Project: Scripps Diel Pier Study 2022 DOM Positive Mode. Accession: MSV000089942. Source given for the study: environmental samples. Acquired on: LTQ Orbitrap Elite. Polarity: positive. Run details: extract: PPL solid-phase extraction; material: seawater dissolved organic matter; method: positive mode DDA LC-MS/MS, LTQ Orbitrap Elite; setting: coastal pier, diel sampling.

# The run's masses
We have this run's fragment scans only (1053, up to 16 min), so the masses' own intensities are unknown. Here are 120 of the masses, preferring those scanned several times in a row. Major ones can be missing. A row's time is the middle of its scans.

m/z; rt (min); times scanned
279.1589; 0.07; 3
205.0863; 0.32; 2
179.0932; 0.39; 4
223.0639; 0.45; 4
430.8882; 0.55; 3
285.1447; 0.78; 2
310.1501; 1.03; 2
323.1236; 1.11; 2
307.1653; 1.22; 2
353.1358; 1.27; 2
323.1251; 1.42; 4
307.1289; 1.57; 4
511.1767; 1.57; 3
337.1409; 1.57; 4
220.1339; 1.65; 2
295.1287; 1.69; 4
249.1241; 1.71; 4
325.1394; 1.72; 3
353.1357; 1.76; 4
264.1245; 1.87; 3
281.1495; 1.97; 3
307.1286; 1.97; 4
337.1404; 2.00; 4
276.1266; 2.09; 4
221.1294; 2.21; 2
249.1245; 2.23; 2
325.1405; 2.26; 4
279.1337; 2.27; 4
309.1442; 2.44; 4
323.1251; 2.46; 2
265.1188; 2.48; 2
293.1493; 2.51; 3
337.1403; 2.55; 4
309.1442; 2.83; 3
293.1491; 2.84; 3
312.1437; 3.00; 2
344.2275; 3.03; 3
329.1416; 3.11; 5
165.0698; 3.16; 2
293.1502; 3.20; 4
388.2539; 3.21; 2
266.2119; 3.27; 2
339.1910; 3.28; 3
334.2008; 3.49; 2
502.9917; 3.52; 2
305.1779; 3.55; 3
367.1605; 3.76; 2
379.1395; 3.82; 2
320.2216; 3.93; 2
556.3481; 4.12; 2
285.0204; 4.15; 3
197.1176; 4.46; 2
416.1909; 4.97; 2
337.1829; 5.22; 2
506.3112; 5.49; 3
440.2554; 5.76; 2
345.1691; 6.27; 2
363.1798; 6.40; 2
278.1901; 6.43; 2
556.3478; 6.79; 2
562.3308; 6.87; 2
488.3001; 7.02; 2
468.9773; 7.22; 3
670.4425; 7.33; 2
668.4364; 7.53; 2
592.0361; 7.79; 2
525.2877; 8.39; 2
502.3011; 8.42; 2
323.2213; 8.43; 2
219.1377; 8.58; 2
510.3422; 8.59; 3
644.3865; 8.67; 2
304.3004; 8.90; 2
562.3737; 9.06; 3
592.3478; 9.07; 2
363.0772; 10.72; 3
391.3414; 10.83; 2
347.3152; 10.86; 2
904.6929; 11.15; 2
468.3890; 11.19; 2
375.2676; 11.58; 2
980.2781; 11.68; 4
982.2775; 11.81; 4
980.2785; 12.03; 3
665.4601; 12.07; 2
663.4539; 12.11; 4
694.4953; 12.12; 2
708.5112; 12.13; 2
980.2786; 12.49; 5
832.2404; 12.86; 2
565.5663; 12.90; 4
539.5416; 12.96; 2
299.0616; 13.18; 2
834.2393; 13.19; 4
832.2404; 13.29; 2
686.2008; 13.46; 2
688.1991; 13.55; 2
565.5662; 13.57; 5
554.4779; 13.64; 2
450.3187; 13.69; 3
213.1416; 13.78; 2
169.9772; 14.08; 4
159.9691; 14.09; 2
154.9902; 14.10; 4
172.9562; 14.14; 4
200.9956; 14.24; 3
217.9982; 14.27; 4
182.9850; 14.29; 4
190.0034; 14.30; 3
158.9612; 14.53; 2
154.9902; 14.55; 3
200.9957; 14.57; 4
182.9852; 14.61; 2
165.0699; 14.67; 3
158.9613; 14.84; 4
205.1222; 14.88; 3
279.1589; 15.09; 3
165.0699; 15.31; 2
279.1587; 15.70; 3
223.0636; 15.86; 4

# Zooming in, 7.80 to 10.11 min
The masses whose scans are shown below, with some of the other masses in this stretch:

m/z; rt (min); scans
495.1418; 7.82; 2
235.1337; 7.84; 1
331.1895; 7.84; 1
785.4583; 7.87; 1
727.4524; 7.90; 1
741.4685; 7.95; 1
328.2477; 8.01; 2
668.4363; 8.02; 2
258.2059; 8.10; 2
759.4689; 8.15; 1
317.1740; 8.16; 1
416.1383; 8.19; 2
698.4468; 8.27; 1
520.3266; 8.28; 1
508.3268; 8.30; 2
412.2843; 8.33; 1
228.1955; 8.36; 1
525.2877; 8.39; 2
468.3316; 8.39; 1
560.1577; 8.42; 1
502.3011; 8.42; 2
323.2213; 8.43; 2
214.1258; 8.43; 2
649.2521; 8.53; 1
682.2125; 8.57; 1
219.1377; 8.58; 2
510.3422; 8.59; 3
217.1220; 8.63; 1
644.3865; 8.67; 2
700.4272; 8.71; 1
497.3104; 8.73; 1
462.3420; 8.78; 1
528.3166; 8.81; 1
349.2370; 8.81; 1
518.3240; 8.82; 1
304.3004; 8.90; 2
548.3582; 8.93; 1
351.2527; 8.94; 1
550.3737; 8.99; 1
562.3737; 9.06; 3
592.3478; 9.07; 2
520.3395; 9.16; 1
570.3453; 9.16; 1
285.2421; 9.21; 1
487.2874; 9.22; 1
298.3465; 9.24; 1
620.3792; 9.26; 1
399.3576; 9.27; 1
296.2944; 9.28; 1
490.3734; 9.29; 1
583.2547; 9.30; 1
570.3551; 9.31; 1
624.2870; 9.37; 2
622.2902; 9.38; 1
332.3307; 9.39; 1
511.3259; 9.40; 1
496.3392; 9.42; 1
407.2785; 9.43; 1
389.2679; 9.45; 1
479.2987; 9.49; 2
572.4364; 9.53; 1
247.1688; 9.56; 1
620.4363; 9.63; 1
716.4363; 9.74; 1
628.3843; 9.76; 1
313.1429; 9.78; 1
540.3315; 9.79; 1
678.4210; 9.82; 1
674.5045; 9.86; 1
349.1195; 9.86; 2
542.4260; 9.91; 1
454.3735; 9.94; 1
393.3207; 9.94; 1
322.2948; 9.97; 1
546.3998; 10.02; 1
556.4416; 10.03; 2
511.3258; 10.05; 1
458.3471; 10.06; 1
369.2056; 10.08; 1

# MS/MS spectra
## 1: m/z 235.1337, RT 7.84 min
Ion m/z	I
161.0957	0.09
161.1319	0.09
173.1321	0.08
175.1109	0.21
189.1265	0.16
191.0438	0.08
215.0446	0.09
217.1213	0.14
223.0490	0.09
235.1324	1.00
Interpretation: Ion formula probably C14H19O3+. A better scan would help confirm this.
Peak assignments:
235.1324 C14H19O3+ precursor
217.1213 C14H17O2+ loss of H2O
189.1265 C13H17O+ loss of CH2O2
175.1109 C12H15O+ loss of C2H4O2
173.1321 C13H17+ loss of CH2O3
161.1319 C12H17+ loss of C2H2O3
161.0957 C11H13O+ loss of C3H6O2

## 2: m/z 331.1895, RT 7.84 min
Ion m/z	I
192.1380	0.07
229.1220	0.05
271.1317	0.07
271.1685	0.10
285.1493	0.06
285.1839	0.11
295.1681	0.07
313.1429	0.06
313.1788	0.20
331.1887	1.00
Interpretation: Ion formula probably C20H27O4+.
Peak assignments:
331.1887 C20H27O4+ precursor
313.1788 C20H25O3+ loss of H2O
295.1681 C20H23O2+ loss of 2 H2O
285.1839 C19H25O2+ loss of CH2O2
271.1685 C18H23O2+ loss of C2H4O2
271.1317 C17H19O3+ loss of C3H8O
229.1220 C15H17O2+

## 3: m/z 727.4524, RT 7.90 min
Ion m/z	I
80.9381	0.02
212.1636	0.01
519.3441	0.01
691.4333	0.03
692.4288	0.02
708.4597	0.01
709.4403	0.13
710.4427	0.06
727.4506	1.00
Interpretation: Ion C41H63N2O9+, likely [M+H]+ of C41H62N2O9; structure open.
Peak assignments:
727.4506 C41H63N2O9+ precursor
709.4403 C41H61N2O8+ loss of H2O
519.3441 C34H47O4+
212.1636 C12H22NO2+

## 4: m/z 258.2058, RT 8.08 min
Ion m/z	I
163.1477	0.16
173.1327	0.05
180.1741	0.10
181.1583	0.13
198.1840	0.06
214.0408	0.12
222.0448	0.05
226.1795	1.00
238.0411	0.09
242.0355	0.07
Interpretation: Ion C14H28NO3+, likely [M+H]+ of C14H27NO3; structure open. Likely class: Fatty Acyls.
Peak assignments:
226.1795 C13H24NO2+ loss of CH4O
198.1840 C12H24NO+ loss of C2H4O2
181.1583 C12H21O+ loss of C2H7NO2
180.1741 C12H22N+ loss of C2H6O3
173.1327 C13H17+
163.1477 C12H19+
Chance of each structure for C14H27NO3 [M+H]+:
COC(=O)CCCCCCCCCCCC(N)=O (in silico), p=0.08
14-amino-14-oxotetradecanoic acid, NC(=O)CCCCCCCCCCCCC(=O)O (in silico), p=0.03
something else, p=0.89

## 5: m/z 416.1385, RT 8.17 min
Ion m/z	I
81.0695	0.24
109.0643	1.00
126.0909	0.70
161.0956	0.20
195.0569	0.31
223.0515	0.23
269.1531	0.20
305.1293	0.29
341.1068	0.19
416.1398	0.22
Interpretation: Ion formula probably C20H28Cl2NO4+.
Peak assignments:
416.1398 C20H28Cl2NO4+ precursor
341.1068 C18H23Cl2O2+ loss of C2H5NO2
305.1293 C18H22ClO2+
269.1531 C18H21O2+
223.0515 C12H12ClO2+
195.0569 C11H12ClO+
161.0956 C11H13O+
126.0909 C7H12NO+
109.0643 C7H9O+
81.0695 C6H9+

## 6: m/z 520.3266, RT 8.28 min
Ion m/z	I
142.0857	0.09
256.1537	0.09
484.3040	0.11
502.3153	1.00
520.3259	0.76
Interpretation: Composition C29H46NO7+; not identified further.
Peak assignments:
520.3259 C29H46NO7+ precursor
502.3153 C29H44NO6+ loss of H2O
484.3040 C29H42NO5+ loss of 2 H2O
256.1537 C13H22NO4+
142.0857 C7H12NO2+

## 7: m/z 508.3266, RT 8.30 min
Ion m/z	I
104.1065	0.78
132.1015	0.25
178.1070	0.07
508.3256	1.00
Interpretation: [M+H]+ of C28H45NO7; probably CCC=CCC=CCC=CCC=CCC=CCC(=O)OCC(O)COC(OCC[N+](C)(C)C)C(=O)[O-] or a near isomer.
Peak assignments:
508.3256 C28H46NO7+ precursor
178.1070 C7H16NO4+
132.1015 C6H14NO2+
104.1065 C5H14NO+

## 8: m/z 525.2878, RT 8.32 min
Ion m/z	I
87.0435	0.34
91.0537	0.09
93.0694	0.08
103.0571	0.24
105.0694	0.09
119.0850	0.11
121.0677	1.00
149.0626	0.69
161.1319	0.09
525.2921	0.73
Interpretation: Candidate ion formulas, none certain: C28H45O7S+, score 0.86. If right, neutral C28H44O7S, [M+H]+. If C28H45O7S+: fragments: 161.1319 C12H17+, 149.0626 C6H13O2S+, 121.0677 C5H13OS+, 119.0850 C9H11+, 105.0694 C8H9+, 103.0571 C5H11S+, 93.0694 C7H9+, 91.0537 C7H7+, 87.0435 C4H7O2+. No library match.

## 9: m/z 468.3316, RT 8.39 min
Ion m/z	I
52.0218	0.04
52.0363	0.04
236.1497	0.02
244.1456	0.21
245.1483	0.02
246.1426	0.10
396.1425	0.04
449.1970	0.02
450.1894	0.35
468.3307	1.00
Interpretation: Ion formula probably C26H46NO6+. The call may need more than this one scan.

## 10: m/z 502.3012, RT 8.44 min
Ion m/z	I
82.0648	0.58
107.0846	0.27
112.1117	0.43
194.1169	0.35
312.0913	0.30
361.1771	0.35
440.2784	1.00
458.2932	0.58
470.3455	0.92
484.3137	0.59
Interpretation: By mass alone: 112.1117 C7H14N+, 107.0846 C8H11+, 82.0648 C5H8N+. No confident formula. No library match.

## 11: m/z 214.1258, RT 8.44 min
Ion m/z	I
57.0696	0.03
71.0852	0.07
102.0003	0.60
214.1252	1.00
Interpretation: C11H19NOS, seen as [M+H]+; assigned to Octhilinone, CCCCCCCCn1sccc1=O.
Peak assignments:
214.1252 C11H20NOS+ precursor
102.0003 C3H4NOS+
71.0852 C5H11+ from *CCCCC
57.0696 C4H9+ from *CCCC
Chance of each structure for C11H19NOS [M+H]+:
Octhilinone, CCCCCCCCn1sccc1=O, p=0.97
something else, p=0.03

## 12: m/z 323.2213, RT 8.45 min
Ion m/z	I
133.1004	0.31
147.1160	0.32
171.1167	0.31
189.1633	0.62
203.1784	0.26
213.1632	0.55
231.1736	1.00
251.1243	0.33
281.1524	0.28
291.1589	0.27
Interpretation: Composition C19H31O4+; not identified further.
Peak assignments:
231.1736 C16H23O+ loss of C3H8O3
213.1632 C16H21+
203.1784 C15H23+
189.1633 C14H21+
171.1167 C13H15+
147.1160 C11H15+
133.1004 C10H13+
Chance of each structure for C19H30O4 [M+H]+:
CC12CCC(O)CC1=CC(O)C1C2CCC2(C)C(O)C(O)CC12, p=0.20
COC(=O)CC1CCC2C(CCC3(C)C(OC(C)=O)CCC23)C1, p=0.07
COC(=O)CC1(OC(C)=O)C(C)=CCC2C(C)(C)CCCC21C, p=0.07
something else, p=0.66

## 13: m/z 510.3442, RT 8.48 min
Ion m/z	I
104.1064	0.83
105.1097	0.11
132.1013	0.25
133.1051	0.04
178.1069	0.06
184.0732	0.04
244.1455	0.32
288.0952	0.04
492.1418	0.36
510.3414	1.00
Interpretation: Tentatively LDGCC 18:4, CCC=CCC=CCC=CCC=CCCCCC(=O)OCC(O)COC(OCC[N+](C)(C)C)C(=O)[O-] or a related isomer (C28H47NO7, [M+H]+). A better scan would help confirm this.
Peak assignments:
510.3414 C28H48NO7+ precursor
244.1455 C16H20O2+•
178.1069 C7H16NO4+
132.1013 C6H14NO2+
104.1064 C5H14NO+

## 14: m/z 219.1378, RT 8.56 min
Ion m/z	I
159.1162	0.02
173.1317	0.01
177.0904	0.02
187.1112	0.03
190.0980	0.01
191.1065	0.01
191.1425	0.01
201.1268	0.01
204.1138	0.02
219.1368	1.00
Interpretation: Composition C14H19O2+; not identified further.
Peak assignments:
219.1368 C14H19O2+ precursor
204.1138 C13H16O2+•
201.1268 C14H17O+ loss of H2O
191.1425 C13H19O+ loss of CO
191.1065 C12H15O2+ loss of C2H4
190.0980 C12H14O2+•
187.1112 C13H15O+ loss of CH4O
177.0904 C11H13O2+ loss of C3H6
173.1317 C13H17+ loss of CH2O2
159.1162 C12H15+ loss of C2H4O2

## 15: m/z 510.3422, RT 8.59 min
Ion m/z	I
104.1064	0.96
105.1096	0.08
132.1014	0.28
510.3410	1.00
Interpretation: [M+H]+ of C28H47NO7; probably LDGCC 18:4, CCC=CCC=CCC=CCC=CCCCCC(=O)OCC(O)COC(OCC[N+](C)(C)C)C(=O)[O-] or a near isomer. Likely class: Fatty Acyls.
Peak assignments:
510.3410 C28H48NO7+ precursor
132.1014 C6H14NO2+
104.1064 C5H14NO+

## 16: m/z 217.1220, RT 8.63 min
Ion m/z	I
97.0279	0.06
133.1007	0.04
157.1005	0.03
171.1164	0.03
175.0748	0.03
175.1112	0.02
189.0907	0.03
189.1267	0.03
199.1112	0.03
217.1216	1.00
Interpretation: Composition C14H17O2+; not identified further. A better scan would help confirm this.
Peak assignments:
217.1216 C14H17O2+ precursor
199.1112 C14H15O+ loss of H2O
189.1267 C13H17O+ loss of CO
189.0907 C12H13O2+ loss of C2H4
175.1112 C12H15O+ loss of C2H2O
175.0748 C11H11O2+ loss of C3H6
171.1164 C13H15+ loss of CH2O2
157.1005 C12H13+ loss of C2H4O2
133.1007 C10H13+ loss of C4H4O2
97.0279 C5H5O2+

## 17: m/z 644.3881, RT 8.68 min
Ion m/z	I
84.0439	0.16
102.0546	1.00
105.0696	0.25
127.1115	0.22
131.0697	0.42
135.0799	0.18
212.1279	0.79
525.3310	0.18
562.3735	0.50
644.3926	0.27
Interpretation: By mass alone: 135.0799 C9H11O+, 131.0697 C6H11O3+, 127.1115 C8H15O+, 105.0696 C8H9+, 102.0546 C4H8NO2+, 84.0439 C4H6NO+. Candidate ion formulas, none certain: C33H55N3NaO8+, score 0.35. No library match.

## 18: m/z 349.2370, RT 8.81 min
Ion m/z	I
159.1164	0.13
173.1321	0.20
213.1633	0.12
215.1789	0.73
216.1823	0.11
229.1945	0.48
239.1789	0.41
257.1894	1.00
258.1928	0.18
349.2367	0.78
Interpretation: Composition C21H33O4+; not identified further.
Peak assignments:
349.2367 C21H33O4+ precursor
257.1894 C18H25O+ loss of C3H8O3
239.1789 C18H23+
229.1945 C17H25+
215.1789 C16H23+
213.1633 C16H21+
173.1321 C13H17+
159.1164 C12H15+

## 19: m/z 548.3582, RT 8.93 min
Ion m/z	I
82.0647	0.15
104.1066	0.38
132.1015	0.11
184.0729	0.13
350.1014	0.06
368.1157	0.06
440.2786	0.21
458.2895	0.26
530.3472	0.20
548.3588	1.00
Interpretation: Precursor ion composition C31H50NO7+; no structure assigned.
Peak assignments:
548.3588 C31H50NO7+ precursor
530.3472 C31H48NO6+ loss of H2O
458.2895 C27H40NO5+ loss of C4H10O2
132.1015 C6H14NO2+
104.1066 C5H14NO+
82.0647 C5H8N+

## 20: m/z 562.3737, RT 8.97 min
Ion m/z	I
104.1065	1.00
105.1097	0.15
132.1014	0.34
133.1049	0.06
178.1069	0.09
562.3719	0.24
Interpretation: [M+H]+ of C32H51NO7; probably LDGCC 22:6, CCC=CCC=CCC=CCC=CCC=CCC=CCCC(=O)OCC(O)COC(OCC[N+](C)(C)C)C(=O)[O-] or a near isomer.
Peak assignments:
562.3719 C32H52NO7+ precursor
178.1069 C7H16NO4+
132.1014 C6H14NO2+
104.1065 C5H14NO+

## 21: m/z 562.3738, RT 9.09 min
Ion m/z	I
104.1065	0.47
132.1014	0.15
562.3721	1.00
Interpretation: Tentatively LDGCC 22:6, CCC=CCC=CCC=CCC=CCC=CCC=CCCC(=O)OCC(O)COC(OCC[N+](C)(C)C)C(=O)[O-] or a related isomer (C32H51NO7, [M+H]+). Likely class: Glycerolipids.
Peak assignments:
562.3721 C32H52NO7+ precursor
132.1014 C6H14NO2+
104.1065 C5H14NO+

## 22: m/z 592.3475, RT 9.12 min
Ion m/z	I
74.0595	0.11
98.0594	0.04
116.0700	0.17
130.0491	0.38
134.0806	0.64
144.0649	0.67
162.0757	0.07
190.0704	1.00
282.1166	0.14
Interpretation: Candidate ion formulas, none certain: C32H50NO9+, score 0.75. If C32H50NO9+: peaks explained: 282.1166 C10H20NO8+, 190.0704 C7H12NO5+, 162.0757 C6H12NO4+. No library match.

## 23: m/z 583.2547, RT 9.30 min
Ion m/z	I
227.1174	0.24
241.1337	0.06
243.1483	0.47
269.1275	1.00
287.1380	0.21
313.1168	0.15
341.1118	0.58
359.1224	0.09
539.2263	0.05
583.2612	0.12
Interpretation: Ion C33H35N4O6+, likely [M+H]+ of C33H34N4O6; structure open. Likely class: Tetrapyrroles and derivatives.
Peak assignments:
539.2263 C31H31N4O5+ loss of C2H4O
359.1224 C18H19N2O6+
341.1118 C18H17N2O5+
313.1168 C17H17N2O4+
287.1380 C16H19N2O3+
269.1275 C16H17N2O2+
243.1483 C15H19N2O+
227.1174 C14H15N2O+

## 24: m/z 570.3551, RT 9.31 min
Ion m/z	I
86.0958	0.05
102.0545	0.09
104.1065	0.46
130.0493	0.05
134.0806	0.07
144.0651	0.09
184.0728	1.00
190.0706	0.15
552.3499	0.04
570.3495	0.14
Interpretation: Lipid: LPC 22:5 (C30H52NO7P, [M+H]+). Double-bond position and branching are not determined.
Peak assignments:
570.3495 C30H53NO7P+ precursor
184.0728 C5H15NO4P+
144.0651 C6H10NO3+
134.0806 C5H12NO3+
130.0493 C5H8NO3+
104.1065 C5H14NO+
102.0545 C4H8NO2+
86.0958 C5H12N+

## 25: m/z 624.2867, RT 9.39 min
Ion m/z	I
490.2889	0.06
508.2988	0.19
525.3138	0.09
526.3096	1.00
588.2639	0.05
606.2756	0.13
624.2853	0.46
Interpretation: Mass differences fit H2O to 606.2756, H3PO4 to 526.3096. No confident formula. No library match.

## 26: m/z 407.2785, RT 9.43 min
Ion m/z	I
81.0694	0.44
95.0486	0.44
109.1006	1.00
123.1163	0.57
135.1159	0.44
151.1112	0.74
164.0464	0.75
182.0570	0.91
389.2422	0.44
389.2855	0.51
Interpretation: Ion C24H39O5+, likely [M+H]+ of C24H38O5; structure open.
Peak assignments:
182.0570 C9H10O4+•
164.0464 C9H8O3+•
151.1112 C10H15O+
135.1159 C10H15+
123.1163 C9H15+
109.1006 C8H13+
95.0486 C6H7O+
81.0694 C6H9+

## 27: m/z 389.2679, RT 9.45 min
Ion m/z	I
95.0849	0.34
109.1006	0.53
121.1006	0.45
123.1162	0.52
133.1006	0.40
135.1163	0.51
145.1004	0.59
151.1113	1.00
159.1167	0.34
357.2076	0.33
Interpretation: Composition C24H37O4+; not identified further.
Peak assignments:
159.1167 C12H15+
151.1113 C10H15O+
145.1004 C11H13+
135.1163 C10H15+
133.1006 C10H13+
123.1162 C9H15+
121.1006 C9H13+
109.1006 C8H13+
95.0849 C7H11+

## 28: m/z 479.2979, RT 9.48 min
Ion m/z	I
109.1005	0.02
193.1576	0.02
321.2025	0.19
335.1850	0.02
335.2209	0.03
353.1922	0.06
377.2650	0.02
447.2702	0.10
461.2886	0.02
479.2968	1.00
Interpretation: Ion C25H44NaO7+, likely [M+Na]+ of C25H44O7; structure open.
Peak assignments:
479.2968 C25H44NaO7+ precursor
447.2702 C24H40NaO6+ loss of CH4O
377.2650 C21H38NaO4+
353.1922 C17H30NaO6+
335.2209 C20H31O4+
321.2025 C17H30NaO4+
193.1576 C13H21O+
109.1005 C8H13+

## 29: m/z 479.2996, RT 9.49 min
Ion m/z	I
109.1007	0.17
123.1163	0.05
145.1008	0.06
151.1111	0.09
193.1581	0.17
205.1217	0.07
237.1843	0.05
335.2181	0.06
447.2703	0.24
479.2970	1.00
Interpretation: Ion formula probably C27H43O7+.
Peak assignments:
479.2970 C27H43O7+ precursor
237.1843 C15H25O2+
205.1217 C13H17O2+
193.1581 C13H21O+
151.1111 C10H15O+
145.1008 C11H13+
123.1163 C9H15+
109.1007 C8H13+

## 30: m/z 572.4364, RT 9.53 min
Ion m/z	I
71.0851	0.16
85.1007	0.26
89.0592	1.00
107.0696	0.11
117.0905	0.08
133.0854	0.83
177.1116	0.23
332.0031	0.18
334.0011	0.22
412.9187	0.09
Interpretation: Composition C28H62NO10+; not identified further. Likely class: Organooxygen compounds.
Peak assignments:
177.1116 C8H17O4+
133.0854 C6H13O3+
117.0905 C6H13O2+
107.0696 C4H11O3+
89.0592 C4H9O2+
85.1007 C6H13+
71.0851 C5H11+

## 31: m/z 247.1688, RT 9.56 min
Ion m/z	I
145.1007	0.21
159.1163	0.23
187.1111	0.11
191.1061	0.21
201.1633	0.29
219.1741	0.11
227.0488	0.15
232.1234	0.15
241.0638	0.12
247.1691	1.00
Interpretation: Composition C16H23O2+; not identified further.
Peak assignments:
247.1691 C16H23O2+ precursor
219.1741 C15H23O+ loss of CO
201.1633 C15H21+ loss of CH2O2
191.1061 C12H15O2+ loss of C4H8
187.1111 C13H15O+ loss of C3H8O
159.1163 C12H15+ loss of C4H8O2
145.1007 C11H13+

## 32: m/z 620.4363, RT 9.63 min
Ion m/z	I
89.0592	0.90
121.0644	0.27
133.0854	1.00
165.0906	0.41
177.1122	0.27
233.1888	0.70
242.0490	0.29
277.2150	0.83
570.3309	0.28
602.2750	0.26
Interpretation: Composition C32H62NO10+; not identified further.
Peak assignments:
277.2150 C18H29O2+
242.0490 C6H12NO9+
233.1888 C16H25O+
177.1122 C8H17O4+
165.0906 C10H13O2+
133.0854 C6H13O3+
121.0644 C8H9O+
89.0592 C4H9O2+

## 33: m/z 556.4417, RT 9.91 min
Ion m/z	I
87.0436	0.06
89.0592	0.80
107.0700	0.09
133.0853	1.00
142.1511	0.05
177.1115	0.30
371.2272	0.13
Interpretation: Tentatively Octaethylene glycol monododecyl ether, CCCCCCCCCCCCOCCOCCOCCOCCOCCOCCOCCOCCO or a related isomer (C28H58O9, [M+NH4]+). Likely class: Organooxygen compounds.
Peak assignments:
371.2272 C16H35O9+
177.1115 C8H17O4+
133.0853 C6H13O3+
107.0700 C4H11O3+
89.0592 C4H9O2+
87.0436 C4H7O2+

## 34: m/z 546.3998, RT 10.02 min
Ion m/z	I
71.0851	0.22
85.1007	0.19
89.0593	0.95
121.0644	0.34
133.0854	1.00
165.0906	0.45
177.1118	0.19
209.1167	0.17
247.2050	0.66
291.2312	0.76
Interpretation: Composition C29H56NO8+; not identified further. Likely class: Benzene and substituted derivatives.
Peak assignments:
291.2312 C19H31O2+
247.2050 C17H27O+
209.1167 C12H17O3+
165.0906 C10H13O2+
121.0644 C8H9O+
85.1007 C6H13+
71.0851 C5H11+

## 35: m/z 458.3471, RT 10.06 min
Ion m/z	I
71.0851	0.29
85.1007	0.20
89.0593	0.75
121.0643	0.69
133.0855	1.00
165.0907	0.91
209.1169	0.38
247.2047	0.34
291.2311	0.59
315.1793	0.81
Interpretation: Composition C25H48NO6+; not identified further. Likely class: Benzene and substituted derivatives.
Peak assignments:
315.1793 C16H27O6+
247.2047 C17H27O+
209.1169 C12H17O3+
165.0907 C10H13O2+
121.0643 C8H9O+
85.1007 C6H13+
71.0851 C5H11+

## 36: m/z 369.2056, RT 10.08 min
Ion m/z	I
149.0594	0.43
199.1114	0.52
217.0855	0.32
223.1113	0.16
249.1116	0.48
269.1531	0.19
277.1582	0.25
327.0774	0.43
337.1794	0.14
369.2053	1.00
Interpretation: Composition C23H29O4+; not identified further.
Peak assignments:
369.2053 C23H29O4+ precursor
337.1794 C22H25O3+ loss of CH4O
277.1582 C20H21O+ loss of C3H8O3
269.1531 C18H21O2+
249.1116 C14H17O4+
223.1113 C16H15O+
217.0855 C13H13O3+
199.1114 C14H15O+
149.0594 C9H9O2+

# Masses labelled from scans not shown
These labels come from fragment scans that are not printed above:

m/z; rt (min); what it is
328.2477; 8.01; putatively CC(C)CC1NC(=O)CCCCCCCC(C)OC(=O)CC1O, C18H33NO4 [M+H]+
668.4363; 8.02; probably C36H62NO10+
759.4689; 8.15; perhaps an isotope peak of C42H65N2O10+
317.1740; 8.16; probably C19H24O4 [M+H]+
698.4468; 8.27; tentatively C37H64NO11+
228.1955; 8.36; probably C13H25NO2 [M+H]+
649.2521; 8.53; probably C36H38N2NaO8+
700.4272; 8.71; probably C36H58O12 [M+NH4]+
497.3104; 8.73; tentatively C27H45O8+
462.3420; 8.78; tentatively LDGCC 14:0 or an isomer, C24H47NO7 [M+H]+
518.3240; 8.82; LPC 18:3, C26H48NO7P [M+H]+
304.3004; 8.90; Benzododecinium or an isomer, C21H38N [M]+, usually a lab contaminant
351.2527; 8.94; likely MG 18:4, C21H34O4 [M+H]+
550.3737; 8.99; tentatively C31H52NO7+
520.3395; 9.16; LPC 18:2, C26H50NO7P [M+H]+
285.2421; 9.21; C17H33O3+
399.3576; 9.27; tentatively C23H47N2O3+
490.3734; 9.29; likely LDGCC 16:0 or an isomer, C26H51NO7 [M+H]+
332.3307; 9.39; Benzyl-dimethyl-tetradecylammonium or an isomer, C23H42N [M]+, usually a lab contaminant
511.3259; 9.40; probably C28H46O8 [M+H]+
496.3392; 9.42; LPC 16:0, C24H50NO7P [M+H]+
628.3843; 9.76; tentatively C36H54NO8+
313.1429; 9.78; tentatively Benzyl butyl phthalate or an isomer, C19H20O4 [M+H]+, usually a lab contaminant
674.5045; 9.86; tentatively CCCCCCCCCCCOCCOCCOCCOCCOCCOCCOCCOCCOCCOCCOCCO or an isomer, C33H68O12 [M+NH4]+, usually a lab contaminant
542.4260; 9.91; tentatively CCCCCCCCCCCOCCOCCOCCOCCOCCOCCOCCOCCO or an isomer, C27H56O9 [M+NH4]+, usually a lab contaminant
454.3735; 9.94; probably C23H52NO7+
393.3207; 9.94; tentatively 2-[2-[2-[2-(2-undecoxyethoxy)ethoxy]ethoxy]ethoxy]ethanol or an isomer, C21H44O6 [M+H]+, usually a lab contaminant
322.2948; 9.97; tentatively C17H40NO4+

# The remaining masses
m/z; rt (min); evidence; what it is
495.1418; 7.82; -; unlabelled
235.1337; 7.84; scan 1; tentatively C14H19O3+
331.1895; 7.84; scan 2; tentatively C20H27O4+
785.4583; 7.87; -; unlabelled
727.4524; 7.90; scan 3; probably C41H62N2O9 [M+H]+
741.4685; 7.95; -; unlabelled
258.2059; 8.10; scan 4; probably C14H27NO3 [M+H]+
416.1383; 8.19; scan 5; tentatively C20H28Cl2NO4+
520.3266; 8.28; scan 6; C29H46NO7+
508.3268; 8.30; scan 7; likely CCC=CCC=CCC=CCC=CCC=CCC(=O)OCC(O)COC(OCC[N+](C)(C)C)C(=O)[O-] or an isomer, C28H45NO7 [M+H]+
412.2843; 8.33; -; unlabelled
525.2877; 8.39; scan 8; unlabelled
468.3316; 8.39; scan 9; tentatively C26H46NO6+
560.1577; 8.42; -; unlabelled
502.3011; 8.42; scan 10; unlabelled
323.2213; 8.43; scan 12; C19H31O4+
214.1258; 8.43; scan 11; Octhilinone, C11H19NOS [M+H]+, usually a lab contaminant
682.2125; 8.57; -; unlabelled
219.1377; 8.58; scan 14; C14H19O2+
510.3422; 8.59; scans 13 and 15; likely LDGCC 18:4 or an isomer, C28H47NO7 [M+H]+
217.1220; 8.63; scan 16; probably C14H17O2+
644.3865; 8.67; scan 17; unlabelled
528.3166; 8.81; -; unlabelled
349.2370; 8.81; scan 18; C21H33O4+
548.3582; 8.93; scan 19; C31H50NO7+
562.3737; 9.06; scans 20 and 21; likely LDGCC 22:6 or an isomer, C32H51NO7 [M+H]+
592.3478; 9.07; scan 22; unlabelled
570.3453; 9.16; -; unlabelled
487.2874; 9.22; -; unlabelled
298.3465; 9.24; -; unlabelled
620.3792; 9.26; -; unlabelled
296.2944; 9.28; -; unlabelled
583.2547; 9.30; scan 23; probably C33H34N4O6 [M+H]+
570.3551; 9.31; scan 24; LPC 22:5, C30H52NO7P [M+H]+
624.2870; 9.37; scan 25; unlabelled
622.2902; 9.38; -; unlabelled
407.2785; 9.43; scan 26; probably C24H38O5 [M+H]+
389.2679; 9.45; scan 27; C24H37O4+
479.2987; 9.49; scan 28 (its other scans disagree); probably C25H44O7 [M+Na]+
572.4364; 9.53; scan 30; C28H62NO10+
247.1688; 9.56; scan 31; C16H23O2+
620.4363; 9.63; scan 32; C32H62NO10+
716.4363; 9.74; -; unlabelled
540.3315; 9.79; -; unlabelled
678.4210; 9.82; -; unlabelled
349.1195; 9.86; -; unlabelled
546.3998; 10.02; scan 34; C29H56NO8+
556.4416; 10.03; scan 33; tentatively Octaethylene glycol monododecyl ether or an isomer, C28H58O9 [M+NH4]+, usually a lab contaminant
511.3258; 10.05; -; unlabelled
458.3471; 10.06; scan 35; C25H48NO6+
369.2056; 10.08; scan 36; C23H29O4+